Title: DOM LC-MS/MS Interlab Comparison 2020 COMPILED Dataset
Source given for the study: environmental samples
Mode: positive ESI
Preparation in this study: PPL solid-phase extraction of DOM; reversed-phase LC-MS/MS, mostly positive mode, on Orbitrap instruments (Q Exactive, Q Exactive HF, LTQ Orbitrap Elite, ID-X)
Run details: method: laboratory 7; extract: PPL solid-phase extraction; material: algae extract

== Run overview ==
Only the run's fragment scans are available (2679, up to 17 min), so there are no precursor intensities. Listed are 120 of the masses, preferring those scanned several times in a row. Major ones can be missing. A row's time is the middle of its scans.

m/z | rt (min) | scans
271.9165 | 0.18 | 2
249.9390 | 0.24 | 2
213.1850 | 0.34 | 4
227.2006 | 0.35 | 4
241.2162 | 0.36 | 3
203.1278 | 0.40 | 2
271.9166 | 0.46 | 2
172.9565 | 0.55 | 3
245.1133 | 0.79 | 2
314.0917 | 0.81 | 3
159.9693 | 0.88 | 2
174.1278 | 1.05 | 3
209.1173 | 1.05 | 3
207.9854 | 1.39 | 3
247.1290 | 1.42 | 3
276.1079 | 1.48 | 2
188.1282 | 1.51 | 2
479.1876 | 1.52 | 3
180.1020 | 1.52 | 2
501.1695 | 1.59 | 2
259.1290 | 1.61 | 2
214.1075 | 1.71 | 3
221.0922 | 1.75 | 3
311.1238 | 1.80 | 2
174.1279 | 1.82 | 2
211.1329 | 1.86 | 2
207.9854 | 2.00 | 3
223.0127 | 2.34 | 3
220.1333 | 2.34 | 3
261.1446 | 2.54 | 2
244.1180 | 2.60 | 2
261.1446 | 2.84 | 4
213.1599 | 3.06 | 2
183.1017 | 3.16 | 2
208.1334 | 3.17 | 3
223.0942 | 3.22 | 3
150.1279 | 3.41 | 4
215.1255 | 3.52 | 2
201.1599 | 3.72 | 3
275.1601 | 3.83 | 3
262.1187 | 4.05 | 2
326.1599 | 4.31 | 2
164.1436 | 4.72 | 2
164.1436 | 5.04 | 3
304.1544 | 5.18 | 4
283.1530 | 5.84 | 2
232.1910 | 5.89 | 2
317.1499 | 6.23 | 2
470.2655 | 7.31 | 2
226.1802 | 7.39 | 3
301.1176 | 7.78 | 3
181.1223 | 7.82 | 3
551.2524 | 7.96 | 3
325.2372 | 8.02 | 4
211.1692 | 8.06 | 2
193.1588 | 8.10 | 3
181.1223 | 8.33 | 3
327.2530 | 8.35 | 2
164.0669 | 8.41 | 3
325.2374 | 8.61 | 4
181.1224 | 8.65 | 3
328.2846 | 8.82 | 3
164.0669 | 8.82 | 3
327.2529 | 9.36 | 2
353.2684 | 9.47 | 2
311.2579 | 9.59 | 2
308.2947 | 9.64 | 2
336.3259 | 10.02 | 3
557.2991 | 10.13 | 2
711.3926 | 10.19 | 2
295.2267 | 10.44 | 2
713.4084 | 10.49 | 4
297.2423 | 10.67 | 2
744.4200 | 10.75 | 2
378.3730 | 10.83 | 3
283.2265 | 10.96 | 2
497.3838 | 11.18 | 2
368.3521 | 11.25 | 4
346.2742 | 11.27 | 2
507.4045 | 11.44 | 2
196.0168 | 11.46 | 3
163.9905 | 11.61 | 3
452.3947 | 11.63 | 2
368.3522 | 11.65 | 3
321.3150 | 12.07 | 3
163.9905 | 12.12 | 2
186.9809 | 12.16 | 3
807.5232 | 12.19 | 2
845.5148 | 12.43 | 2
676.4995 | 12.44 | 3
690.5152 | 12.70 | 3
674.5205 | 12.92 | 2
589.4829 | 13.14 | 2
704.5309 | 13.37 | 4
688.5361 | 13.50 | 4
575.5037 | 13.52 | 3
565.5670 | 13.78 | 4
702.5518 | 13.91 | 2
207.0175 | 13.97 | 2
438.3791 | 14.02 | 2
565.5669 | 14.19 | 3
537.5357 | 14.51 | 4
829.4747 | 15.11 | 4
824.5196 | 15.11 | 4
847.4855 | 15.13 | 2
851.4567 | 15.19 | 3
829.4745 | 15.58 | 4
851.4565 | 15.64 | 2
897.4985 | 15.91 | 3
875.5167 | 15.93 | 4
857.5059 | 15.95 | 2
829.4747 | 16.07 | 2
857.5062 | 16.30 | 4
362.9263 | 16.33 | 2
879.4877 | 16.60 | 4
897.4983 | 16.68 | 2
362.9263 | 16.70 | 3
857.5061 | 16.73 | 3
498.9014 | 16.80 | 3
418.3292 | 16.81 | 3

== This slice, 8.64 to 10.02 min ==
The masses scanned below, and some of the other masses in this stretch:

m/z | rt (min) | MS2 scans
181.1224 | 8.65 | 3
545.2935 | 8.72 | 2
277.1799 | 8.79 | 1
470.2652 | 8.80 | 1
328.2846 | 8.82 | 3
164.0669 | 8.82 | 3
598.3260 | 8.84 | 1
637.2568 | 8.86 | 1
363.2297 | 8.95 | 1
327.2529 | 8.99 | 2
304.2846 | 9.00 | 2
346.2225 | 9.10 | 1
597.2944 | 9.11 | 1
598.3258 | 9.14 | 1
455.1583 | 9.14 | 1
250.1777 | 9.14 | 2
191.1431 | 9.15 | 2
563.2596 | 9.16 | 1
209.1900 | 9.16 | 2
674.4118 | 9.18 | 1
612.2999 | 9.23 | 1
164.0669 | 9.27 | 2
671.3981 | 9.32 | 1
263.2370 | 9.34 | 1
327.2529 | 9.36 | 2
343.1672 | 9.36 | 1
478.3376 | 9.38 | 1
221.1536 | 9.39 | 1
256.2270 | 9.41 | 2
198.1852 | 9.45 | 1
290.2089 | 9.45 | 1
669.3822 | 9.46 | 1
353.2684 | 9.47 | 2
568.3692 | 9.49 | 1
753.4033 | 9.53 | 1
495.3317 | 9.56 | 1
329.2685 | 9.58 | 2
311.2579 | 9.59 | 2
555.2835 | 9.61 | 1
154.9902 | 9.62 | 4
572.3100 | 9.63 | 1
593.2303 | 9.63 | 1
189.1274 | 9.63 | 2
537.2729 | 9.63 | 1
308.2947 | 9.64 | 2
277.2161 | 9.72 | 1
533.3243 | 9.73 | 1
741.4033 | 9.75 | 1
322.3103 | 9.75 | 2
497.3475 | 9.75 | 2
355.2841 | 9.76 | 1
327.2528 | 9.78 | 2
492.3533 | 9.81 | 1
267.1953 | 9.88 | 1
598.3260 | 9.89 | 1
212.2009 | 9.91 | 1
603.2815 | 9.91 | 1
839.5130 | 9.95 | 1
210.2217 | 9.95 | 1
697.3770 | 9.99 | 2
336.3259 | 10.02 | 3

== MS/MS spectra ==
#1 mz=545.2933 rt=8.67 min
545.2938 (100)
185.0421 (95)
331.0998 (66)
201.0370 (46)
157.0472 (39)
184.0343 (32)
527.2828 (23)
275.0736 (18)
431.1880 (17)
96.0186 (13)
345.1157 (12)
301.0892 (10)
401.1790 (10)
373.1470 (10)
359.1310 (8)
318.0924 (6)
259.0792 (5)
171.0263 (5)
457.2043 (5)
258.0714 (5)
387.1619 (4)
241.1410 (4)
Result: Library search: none. Candidate ion formulas, none certain: C25H46NaO11+, score 0.68. If right, neutral C25H46O11, [M+Na]+. Under C25H46NaO11+: fragment formulas: 527.2828 C25H44NaO10+, 457.2043 C20H34NaO10+, 401.1790 C17H30NaO9+, 373.1470 C15H26NaO9+, 345.1157 C13H22NaO9+, 331.0998 C12H20NaO9+, 301.0892 C11H18NaO8+, 275.0736 C9H16NaO8+, 259.0792 C9H16NaO7+, 241.1410 C11H22NaO4+, 201.0370 C6H10NaO6+, 185.0421 C6H10NaO5+, 171.0263 C5H8NaO5+, 157.0472 C5H10NaO4+.

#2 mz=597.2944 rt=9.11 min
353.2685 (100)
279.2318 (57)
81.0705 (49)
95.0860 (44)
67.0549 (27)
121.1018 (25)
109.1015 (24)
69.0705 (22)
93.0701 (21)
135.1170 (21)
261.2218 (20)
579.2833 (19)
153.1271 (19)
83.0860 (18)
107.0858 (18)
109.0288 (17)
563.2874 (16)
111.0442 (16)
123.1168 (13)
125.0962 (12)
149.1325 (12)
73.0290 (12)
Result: Best ion formula, uncertain: C27H49O12S+. This ion alone may not settle the call. (p = 0.77).
Annotated peaks:
67.0549 C5H7+
69.0705 C5H9+
73.0290 C3H5O2+
81.0705 C6H9+
83.0860 C6H11+
93.0701 C7H9+
95.0860 C7H11+
107.0858 C8H11+
109.0288 C6H5O2+
109.1015 C8H13+
111.0442 C6H7O2+
121.1018 C9H13+
123.1168 C9H15+
125.0962 C8H13O+
135.1170 C10H15+
149.1325 C11H17+
153.1271 C10H17O+
261.2218 C18H29O+
279.2318 C18H31O2+
353.2685 C21H37O4+
579.2833 C27H47O11S+ loss of H2O

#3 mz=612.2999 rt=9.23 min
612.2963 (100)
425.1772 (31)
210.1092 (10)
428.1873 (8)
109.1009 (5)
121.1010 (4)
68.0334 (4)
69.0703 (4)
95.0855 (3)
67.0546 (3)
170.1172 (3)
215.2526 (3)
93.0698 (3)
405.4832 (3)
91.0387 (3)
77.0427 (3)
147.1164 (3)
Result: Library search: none. Formula: undetermined. Low-mass fragments fit 121.1010 C9H13+, 95.0855 C7H11+, 93.0698 C7H9+, 69.0703 C5H9+, 67.0546 C5H7+.

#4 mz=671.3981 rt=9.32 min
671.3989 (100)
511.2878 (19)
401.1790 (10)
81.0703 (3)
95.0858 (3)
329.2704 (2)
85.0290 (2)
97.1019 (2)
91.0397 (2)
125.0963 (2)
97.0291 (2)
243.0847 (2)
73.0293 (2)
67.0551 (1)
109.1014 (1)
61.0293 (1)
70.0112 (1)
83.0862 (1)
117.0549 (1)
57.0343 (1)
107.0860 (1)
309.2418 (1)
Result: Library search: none. Candidate ion formulas, none certain: C33H60NaO12+, score 0.10. Low-mass fragments fit 125.0963 C8H13O+, 117.0549 C5H9O3+, 109.1014 C8H13+, 107.0860 C8H11+, 97.1019 C7H13+, 97.0291 C5H5O2+, 95.0858 C7H11+, 91.0397 C3H7O3+, 85.0290 C4H5O2+, 83.0862 C6H11+, 81.0703 C6H9+.

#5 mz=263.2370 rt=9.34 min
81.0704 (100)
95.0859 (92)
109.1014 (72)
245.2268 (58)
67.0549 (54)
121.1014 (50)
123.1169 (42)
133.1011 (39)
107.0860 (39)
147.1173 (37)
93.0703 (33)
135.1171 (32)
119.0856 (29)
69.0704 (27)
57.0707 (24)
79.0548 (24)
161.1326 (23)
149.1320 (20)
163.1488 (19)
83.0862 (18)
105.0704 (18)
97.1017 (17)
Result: Ion formula C18H31O+; adduct and structure open. (p = 1.00). Likely class: Fatty Acyls.
Annotated peaks:
57.0707 C4H9+
67.0549 C5H7+
69.0704 C5H9+
79.0548 C6H7+
81.0704 C6H9+
83.0862 C6H11+
93.0703 C7H9+
95.0859 C7H11+
97.1017 C7H13+
105.0704 C8H9+
107.0860 C8H11+
109.1014 C8H13+
119.0856 C9H11+
121.1014 C9H13+
123.1169 C9H15+
133.1011 C10H13+
135.1171 C10H15+
147.1173 C11H15+
149.1320 C11H17+
161.1326 C12H17+
163.1488 C12H19+
245.2268 C18H29+ loss of H2O

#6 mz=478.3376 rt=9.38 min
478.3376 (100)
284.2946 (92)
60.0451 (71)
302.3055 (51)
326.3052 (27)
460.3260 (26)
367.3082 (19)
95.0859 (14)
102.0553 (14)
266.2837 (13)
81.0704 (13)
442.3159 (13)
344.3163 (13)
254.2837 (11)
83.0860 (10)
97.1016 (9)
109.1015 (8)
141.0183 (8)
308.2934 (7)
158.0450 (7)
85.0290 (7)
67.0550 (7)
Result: C24H48NO8+; most likely C24H47NO8 as [M+H]+. No structure assigned. (p = 0.96).
Annotated peaks:
60.0451 C2H6NO+
67.0550 C5H7+
81.0704 C6H9+
83.0860 C6H11+
85.0290 C4H5O2+
95.0859 C7H11+
97.1016 C7H13+
102.0553 C4H8NO2+
109.1015 C8H13+
141.0183 C6H5O4+
158.0450 C6H8NO4+
302.3055 C18H40NO2+
344.3163 C20H42NO3+
478.3376 precursor

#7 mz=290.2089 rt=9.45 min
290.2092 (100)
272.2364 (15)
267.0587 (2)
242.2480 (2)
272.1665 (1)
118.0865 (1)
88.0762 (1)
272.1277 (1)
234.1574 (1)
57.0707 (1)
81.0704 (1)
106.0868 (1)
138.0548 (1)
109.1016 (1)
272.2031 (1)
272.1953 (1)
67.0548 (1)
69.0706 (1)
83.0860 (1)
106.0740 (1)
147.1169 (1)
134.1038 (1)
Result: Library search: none. Formula: undetermined. Low-mass fragments fit 118.0865 C5H12NO2+, 109.1016 C8H13+, 106.0868 C4H12NO2+, 88.0762 C4H10NO+, 81.0704 C6H9+.

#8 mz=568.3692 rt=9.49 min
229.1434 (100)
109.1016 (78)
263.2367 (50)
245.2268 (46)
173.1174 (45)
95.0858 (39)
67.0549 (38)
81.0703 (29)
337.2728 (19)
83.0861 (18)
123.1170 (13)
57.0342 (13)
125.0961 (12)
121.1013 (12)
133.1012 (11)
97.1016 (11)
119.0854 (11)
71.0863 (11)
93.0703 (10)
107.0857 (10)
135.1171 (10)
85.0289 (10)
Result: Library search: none. Formula: undetermined. Low-mass fragments fit 173.1174 C9H17O3+, 135.1171 C10H15+, 133.1012 C10H13+, 125.0961 C8H13O+, 123.1170 C9H15+, 121.1013 C9H13+, 119.0854 C9H11+, 109.1016 C8H13+, 107.0857 C8H11+, 97.1016 C7H13+, 95.0858 C7H11+, 93.0703 C7H9+, 85.0289 C4H5O2+, 83.0861 C6H11+, 81.0703 C6H9+, 71.0863 C5H11+, 67.0549 C5H7+.

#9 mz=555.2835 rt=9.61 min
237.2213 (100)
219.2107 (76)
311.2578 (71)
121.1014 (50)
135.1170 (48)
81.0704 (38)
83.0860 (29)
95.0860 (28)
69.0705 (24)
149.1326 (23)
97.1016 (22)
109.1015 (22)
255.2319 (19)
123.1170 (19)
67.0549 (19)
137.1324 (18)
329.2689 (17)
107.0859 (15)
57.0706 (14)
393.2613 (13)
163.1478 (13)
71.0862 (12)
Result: C25H47O11S+; most likely C25H46O11S as [M+H]+. No structure assigned. (p = 0.87). Likely class: Glycerolipids.
Annotated peaks:
57.0706 C4H9+
67.0549 C5H7+
69.0705 C5H9+
71.0862 C5H11+
81.0704 C6H9+
83.0860 C6H11+
95.0860 C7H11+
97.1016 C7H13+
107.0859 C8H11+
109.1015 C8H13+
121.1014 C9H13+
123.1170 C9H15+
135.1170 C10H15+
137.1324 C10H17+
149.1326 C11H17+
163.1478 C12H19+
219.2107 C16H27+
237.2213 C16H29O+
255.2319 C16H31O2+
329.2689 C19H37O4+

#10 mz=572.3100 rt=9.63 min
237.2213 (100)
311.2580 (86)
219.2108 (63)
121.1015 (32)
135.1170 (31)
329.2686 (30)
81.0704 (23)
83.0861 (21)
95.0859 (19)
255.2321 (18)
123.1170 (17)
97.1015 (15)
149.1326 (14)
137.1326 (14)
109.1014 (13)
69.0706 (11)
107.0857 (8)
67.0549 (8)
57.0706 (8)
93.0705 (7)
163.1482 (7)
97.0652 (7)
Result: Elutes with scan 9, and the two masses fit one molecule, C25H46O11S, as [M+H]+ there and [M+NH4]+ here. Probably SQMG 16:1, C25H46O11S, as [M+NH4]+. (p = 0.79).
Annotated peaks:
57.0706 C4H9+
67.0549 C5H7+
69.0706 C5H9+
81.0704 C6H9+
83.0861 C6H11+
93.0705 C7H9+
95.0859 C7H11+
97.0652 C6H9O+
97.1015 C7H13+
107.0857 C8H11+
109.1014 C8H13+
121.1015 C9H13+
123.1170 C9H15+
135.1170 C10H15+
137.1326 C10H17+
149.1326 C11H17+
163.1482 C12H19+
219.2108 C16H27+
237.2213 C16H29O+
255.2321 C16H31O2+
311.2580 C19H35O3+
329.2686 C19H37O4+

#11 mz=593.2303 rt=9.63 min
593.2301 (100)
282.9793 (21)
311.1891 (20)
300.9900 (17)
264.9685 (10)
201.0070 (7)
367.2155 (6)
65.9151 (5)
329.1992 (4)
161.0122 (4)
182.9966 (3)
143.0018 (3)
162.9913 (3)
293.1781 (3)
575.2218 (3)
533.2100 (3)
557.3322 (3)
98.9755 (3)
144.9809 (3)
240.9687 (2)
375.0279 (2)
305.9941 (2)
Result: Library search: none. Formula: undetermined. Neutral losses: H2O to 575.2218, C2H4O2 to 533.2100.

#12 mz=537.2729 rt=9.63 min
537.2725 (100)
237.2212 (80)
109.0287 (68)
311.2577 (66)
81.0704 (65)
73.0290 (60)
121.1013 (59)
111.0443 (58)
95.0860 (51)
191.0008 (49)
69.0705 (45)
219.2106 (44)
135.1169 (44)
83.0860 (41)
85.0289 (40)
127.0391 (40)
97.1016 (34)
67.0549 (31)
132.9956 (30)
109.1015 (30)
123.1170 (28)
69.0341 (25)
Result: Elutes with scan 10, and together they fit one molecule, C25H46O11S, as [M+NH4]+ there and [M+H-H2O]+ here. So this ion is probably C25H45O10S+.
Annotated peaks:
67.0549 C5H7+
69.0341 C4H5O+
69.0705 C5H9+
73.0290 C3H5O2+
81.0704 C6H9+
83.0860 C6H11+
85.0289 C4H5O2+
95.0860 C7H11+
97.1016 C7H13+
109.0287 C6H5O2+
109.1015 C8H13+
111.0443 C6H7O2+
121.1013 C9H13+
123.1170 C9H15+
127.0391 C6H7O3+
132.9956 C4H5O3S+
135.1169 C10H15+
191.0008 C6H7O5S+
219.2106 C16H27+
237.2212 C16H29O+
537.2725 precursor

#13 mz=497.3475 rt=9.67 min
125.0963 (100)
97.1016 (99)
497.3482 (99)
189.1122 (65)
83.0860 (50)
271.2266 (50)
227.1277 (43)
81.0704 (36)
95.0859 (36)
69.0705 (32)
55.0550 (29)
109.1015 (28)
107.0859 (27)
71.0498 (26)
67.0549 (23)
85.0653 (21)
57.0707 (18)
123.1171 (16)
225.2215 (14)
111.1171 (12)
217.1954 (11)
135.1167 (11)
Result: Best ion formula, uncertain: C28H49O7+. This ion alone may not settle the call. (p = 0.64).
Annotated peaks:
55.0550 C4H7+
57.0707 C4H9+
67.0549 C5H7+
69.0705 C5H9+
71.0498 C4H7O+
81.0704 C6H9+
83.0860 C6H11+
85.0653 C5H9O+
95.0859 C7H11+
97.1016 C7H13+
107.0859 C8H11+
109.1015 C8H13+
111.1171 C8H15+
123.1171 C9H15+
125.0963 C8H13O+
135.1167 C10H15+
189.1122 C9H17O4+
217.1954 C16H25+
225.2215 C15H29O+
227.1277 C12H19O4+
271.2266 C16H31O3+
497.3482 precursor

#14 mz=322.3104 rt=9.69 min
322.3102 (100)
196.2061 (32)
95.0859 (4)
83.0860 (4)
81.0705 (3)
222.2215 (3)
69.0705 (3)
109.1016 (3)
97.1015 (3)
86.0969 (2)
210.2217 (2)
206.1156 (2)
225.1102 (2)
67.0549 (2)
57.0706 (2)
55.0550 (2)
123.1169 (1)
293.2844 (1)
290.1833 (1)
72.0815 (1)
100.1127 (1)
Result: Best ion formula, uncertain: C21H40NO+. (p = 0.79).
Annotated peaks:
55.0550 C4H7+
57.0706 C4H9+
67.0549 C5H7+
69.0705 C5H9+
81.0705 C6H9+
83.0860 C6H11+
86.0969 C5H12N+
95.0859 C7H11+
97.1015 C7H13+
109.1016 C8H13+
123.1169 C9H15+
196.2061 C13H26N+
210.2217 C14H28N+
222.2215 C15H28N+
293.2844 C20H37O+ loss of CH3N
322.3102 precursor

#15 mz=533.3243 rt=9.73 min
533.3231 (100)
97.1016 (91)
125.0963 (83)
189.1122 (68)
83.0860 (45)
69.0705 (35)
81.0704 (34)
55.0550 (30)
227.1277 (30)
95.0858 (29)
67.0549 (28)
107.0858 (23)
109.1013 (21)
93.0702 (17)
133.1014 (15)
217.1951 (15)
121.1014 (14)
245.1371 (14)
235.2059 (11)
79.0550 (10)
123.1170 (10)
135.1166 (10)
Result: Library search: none. Candidate ion formulas, none certain: C34H45O5+, score 0.10. Low-mass fragments fit 133.1014 C10H13+, 125.0963 C8H13O+, 123.1170 C9H15+, 121.1014 C9H13+, 109.1013 C8H13+, 107.0858 C8H11+, 97.1016 C7H13+, 95.0858 C7H11+, 93.0702 C7H9+, 83.0860 C6H11+, 81.0704 C6H9+, 79.0550 C6H7+, 69.0705 C5H9+, 67.0549 C5H7+.

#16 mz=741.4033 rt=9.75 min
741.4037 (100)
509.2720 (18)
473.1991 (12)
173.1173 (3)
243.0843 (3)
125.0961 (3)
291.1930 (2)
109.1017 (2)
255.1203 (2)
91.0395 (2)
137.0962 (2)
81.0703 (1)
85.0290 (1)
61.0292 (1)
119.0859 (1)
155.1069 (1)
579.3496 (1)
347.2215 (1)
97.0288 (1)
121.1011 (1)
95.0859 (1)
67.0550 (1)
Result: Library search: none. Formula: undetermined. Low-mass fragments fit 173.1173 C9H17O3+, 155.1069 C9H15O2+, 137.0962 C9H13O+, 125.0961 C8H13O+, 121.1011 C9H13+, 119.0859 C9H11+, 109.1017 C8H13+, 97.0288 C5H5O2+, 95.0859 C7H11+, 91.0395 C3H7O3+, 85.0290 C4H5O2+, 81.0703 C6H9+.

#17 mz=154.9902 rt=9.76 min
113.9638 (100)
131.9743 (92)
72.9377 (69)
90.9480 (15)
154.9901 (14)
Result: Reads as inorganic or metal-containing ion. (p = 0.80)

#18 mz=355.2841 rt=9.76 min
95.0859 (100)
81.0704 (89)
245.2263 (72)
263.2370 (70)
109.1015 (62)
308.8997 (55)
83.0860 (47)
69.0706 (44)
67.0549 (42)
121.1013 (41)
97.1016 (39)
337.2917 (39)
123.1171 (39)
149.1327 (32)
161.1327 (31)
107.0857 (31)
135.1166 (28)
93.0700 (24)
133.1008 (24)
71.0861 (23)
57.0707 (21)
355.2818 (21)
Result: C21H39O4+; most likely C21H38O4 as [M+H]+. No structure assigned. (p = 0.95).
Annotated peaks:
57.0707 C4H9+
67.0549 C5H7+
69.0706 C5H9+
71.0861 C5H11+
81.0704 C6H9+
83.0860 C6H11+
93.0700 C7H9+
95.0859 C7H11+
97.1016 C7H13+
107.0857 C8H11+
109.1015 C8H13+
121.1013 C9H13+
123.1171 C9H15+
133.1008 C10H13+
135.1166 C10H15+
149.1327 C11H17+
161.1327 C12H17+
245.2263 C18H29+
263.2370 C18H31O+ loss of C3H8O3
355.2818 precursor

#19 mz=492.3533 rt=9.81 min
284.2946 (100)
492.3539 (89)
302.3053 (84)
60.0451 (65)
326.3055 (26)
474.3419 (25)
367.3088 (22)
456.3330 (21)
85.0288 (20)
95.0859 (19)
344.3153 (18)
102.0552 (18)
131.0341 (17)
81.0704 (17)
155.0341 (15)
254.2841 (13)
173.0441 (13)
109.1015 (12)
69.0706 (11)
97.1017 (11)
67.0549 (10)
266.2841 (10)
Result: C25H50NO8+; most likely C25H49NO8 as [M+H]+. No structure assigned. (p = 0.84).
Annotated peaks:
60.0451 C2H6NO+
67.0549 C5H7+
69.0706 C5H9+
81.0704 C6H9+
85.0288 C4H5O2+
95.0859 C7H11+
97.1017 C7H13+
102.0552 C4H8NO2+
109.1015 C8H13+
131.0341 C5H7O4+
155.0341 C7H7O4+
173.0441 C7H9O5+
254.2841 C17H36N+
266.2841 C18H36N+
284.2946 C18H38NO+
302.3053 C18H40NO2+
326.3055 C20H40NO2+
456.3330 C25H46NO6+ loss of 2 H2O
492.3539 precursor

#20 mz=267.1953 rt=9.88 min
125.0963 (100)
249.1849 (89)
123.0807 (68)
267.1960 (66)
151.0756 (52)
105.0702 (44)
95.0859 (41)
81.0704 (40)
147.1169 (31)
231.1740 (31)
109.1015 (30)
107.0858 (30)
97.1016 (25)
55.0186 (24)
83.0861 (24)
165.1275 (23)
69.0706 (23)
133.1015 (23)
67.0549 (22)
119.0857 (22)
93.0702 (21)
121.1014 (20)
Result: Ion formula C16H27O3+; adduct and structure open. This scan alone may not settle the call. (p = 0.93).
Annotated peaks:
55.0186 C3H3O+
67.0549 C5H7+
69.0706 C5H9+
81.0704 C6H9+
83.0861 C6H11+
93.0702 C7H9+
95.0859 C7H11+
97.1016 C7H13+
105.0702 C8H9+
107.0858 C8H11+
109.1015 C8H13+
119.0857 C9H11+
121.1014 C9H13+
123.0807 C8H11O+
125.0963 C8H13O+
133.1015 C10H13+
147.1169 C11H15+
151.0756 C9H11O2+
165.1275 C11H17O+
231.1740 C16H23O+ loss of 2 H2O
249.1849 C16H25O2+ loss of H2O
267.1960 precursor

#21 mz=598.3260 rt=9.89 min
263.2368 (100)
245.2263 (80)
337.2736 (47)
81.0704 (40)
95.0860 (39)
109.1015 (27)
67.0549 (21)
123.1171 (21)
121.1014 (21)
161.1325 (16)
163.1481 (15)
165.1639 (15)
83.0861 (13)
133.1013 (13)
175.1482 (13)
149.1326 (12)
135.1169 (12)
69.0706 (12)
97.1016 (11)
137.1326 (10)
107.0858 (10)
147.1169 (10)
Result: A weak lead: SQMG 18:2, C27H48O11S, [M+NH4]+. (p = 0.57).
Annotated peaks:
67.0549 C5H7+
69.0706 C5H9+
81.0704 C6H9+
83.0861 C6H11+
95.0860 C7H11+
97.1016 C7H13+
107.0858 C8H11+
109.1015 C8H13+
121.1014 C9H13+
123.1171 C9H15+
133.1013 C10H13+
135.1169 C10H15+
137.1326 C10H17+
147.1169 C11H15+
149.1326 C11H17+
161.1325 C12H17+
163.1481 C12H19+
165.1639 C12H21+
175.1482 C13H19+
245.2263 C18H29+
263.2368 C18H31O+
337.2736 C21H37O3+

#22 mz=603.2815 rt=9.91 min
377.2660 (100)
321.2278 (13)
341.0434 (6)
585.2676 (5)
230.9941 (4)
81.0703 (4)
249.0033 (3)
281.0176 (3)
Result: Appears at about the same time as scan 21, and the two masses fit one molecule, C27H48O11S, as [M+NH4]+ there and [M+Na]+ here. That would make the ion C27H48NaO11S+.

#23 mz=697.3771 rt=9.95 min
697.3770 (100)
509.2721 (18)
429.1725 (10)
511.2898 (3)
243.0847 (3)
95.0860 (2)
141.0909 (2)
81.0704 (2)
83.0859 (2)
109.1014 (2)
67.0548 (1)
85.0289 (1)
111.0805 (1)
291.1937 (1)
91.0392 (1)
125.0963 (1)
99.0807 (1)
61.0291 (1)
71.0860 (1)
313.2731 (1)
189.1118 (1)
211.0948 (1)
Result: C34H58NaO13+; most likely C34H58O13 as [M+Na]+. No structure assigned. (p = 0.71).
Annotated peaks:
61.0291 C2H5O2+
67.0548 C5H7+
71.0860 C5H11+
81.0704 C6H9+
83.0859 C6H11+
85.0289 C4H5O2+
91.0392 C3H7O3+
95.0860 C7H11+
99.0807 C6H11O+
109.1014 C8H13+
111.0805 C7H11O+
125.0963 C8H13O+
141.0909 C8H13O2+
189.1118 C9H17O4+
211.0948 C9H16NaO4+
243.0847 C9H16NaO6+
291.1937 C16H28NaO3+
509.2721 C25H42NaO9+
511.2898 C25H44NaO9+
697.3770 precursor

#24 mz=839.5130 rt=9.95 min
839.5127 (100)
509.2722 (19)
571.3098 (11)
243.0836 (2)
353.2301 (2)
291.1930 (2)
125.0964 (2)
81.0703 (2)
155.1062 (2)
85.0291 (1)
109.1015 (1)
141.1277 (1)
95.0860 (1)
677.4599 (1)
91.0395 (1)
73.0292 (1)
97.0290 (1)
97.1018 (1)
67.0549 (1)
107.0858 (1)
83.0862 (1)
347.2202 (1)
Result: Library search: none. Formula: undetermined. Low-mass fragments fit 141.1277 C9H17O+, 125.0964 C8H13O+, 109.1015 C8H13+, 95.0860 C7H11+, 91.0395 C3H7O3+, 85.0291 C4H5O2+, 81.0703 C6H9+.

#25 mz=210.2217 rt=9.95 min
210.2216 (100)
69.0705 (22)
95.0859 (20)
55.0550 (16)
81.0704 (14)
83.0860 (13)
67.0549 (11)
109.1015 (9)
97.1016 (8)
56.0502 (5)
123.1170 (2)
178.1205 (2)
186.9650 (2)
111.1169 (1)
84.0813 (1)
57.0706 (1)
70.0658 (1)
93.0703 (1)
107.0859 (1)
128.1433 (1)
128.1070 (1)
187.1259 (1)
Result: C14H28N+; most likely C14H27N as [M+H]+. No structure assigned. (p = 0.79).
Annotated peaks:
55.0550 C4H7+
56.0502 C3H6N+
57.0706 C4H9+
67.0549 C5H7+
69.0705 C5H9+
70.0658 C4H8N+
81.0704 C6H9+
83.0860 C6H11+
84.0813 C5H10N+
93.0703 C7H9+
95.0859 C7H11+
97.1016 C7H13+
109.1015 C8H13+
111.1169 C8H15+ loss of C6H13N
123.1170 C9H15+ loss of C5H13N
210.2216 precursor
Structure candidates for C14H27N [M+H]+, most likely first:
C=CCCCCCCC=CCCCCN (in silico) 0.12
other 0.88

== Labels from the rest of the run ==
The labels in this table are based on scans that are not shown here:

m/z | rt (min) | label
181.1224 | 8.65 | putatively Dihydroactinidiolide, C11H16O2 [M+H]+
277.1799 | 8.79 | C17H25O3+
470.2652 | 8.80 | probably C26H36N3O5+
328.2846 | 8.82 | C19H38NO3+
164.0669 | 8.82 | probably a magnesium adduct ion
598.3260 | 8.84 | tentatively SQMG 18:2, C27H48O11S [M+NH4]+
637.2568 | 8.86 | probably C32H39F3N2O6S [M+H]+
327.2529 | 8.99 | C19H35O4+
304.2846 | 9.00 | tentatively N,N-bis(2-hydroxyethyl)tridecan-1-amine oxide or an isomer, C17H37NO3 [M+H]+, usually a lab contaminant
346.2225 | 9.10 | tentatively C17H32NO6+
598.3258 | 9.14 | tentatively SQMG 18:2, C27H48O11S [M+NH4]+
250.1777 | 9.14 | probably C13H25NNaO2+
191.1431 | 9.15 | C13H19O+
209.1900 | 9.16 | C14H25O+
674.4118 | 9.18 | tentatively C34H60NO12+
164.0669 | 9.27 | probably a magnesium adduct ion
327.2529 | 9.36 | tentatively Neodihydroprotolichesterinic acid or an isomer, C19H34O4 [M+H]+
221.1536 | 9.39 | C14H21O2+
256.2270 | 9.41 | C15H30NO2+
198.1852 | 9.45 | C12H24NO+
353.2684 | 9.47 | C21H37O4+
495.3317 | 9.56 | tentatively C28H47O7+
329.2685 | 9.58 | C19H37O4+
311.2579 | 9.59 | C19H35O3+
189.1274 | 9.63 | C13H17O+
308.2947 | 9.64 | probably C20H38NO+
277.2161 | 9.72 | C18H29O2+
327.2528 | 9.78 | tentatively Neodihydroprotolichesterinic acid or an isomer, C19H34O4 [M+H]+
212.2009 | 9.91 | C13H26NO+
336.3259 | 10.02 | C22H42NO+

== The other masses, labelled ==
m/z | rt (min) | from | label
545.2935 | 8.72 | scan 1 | not assigned
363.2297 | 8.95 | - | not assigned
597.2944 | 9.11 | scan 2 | tentatively C27H49O12S+
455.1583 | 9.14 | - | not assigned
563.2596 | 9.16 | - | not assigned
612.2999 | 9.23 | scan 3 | not assigned
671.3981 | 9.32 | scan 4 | not assigned
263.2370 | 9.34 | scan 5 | C18H31O+
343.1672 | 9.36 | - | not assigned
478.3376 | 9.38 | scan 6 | probably C24H47NO8 [M+H]+
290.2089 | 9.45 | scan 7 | not assigned
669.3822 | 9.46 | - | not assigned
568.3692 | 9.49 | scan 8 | not assigned
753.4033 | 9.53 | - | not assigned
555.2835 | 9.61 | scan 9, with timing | probably [M+H]+ of the molecule that gives 572.3100 (likely SQMG 16:1)
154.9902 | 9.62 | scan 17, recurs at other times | probably an inorganic or metal-containing ion (perhaps background, or a peak's tail)
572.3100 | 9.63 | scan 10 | likely SQMG 16:1, C25H46O11S [M+NH4]+
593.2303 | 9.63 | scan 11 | not assigned
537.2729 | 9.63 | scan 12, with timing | probably [M+H-H2O]+ of the molecule that gives 572.3100 (likely SQMG 16:1)
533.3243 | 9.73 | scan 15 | not assigned
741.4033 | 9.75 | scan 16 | not assigned
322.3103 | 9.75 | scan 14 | tentatively C21H40NO+
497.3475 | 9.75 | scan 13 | tentatively C28H49O7+
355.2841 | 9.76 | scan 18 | probably C21H38O4 [M+H]+
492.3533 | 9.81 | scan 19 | probably C25H49NO8 [M+H]+
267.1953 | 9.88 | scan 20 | probably C16H27O3+
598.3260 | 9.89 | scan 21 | tentatively SQMG 18:2, C27H48O11S [M+NH4]+
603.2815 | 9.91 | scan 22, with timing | probably [M+Na]+ of the molecule that gives 598.3260 (tentatively SQMG 18:2)
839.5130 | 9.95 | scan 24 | not assigned
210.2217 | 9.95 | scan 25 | probably C14H27N [M+H]+
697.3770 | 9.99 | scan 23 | probably C34H58O13 [M+Na]+

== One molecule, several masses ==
- At 9.63 min, 3 masses probably come from one molecule, likely SQMG 16:1 (C25H46O11S): 572.3100 [M+NH4]+, 555.2835 [M+H]+ and 537.2729 [M+H-H2O]+.
- At 9.89 min, 2 masses probably come from one molecule, tentatively SQMG 18:2 (C27H48O11S): 598.3260 [M+NH4]+ and 603.2815 [M+Na]+.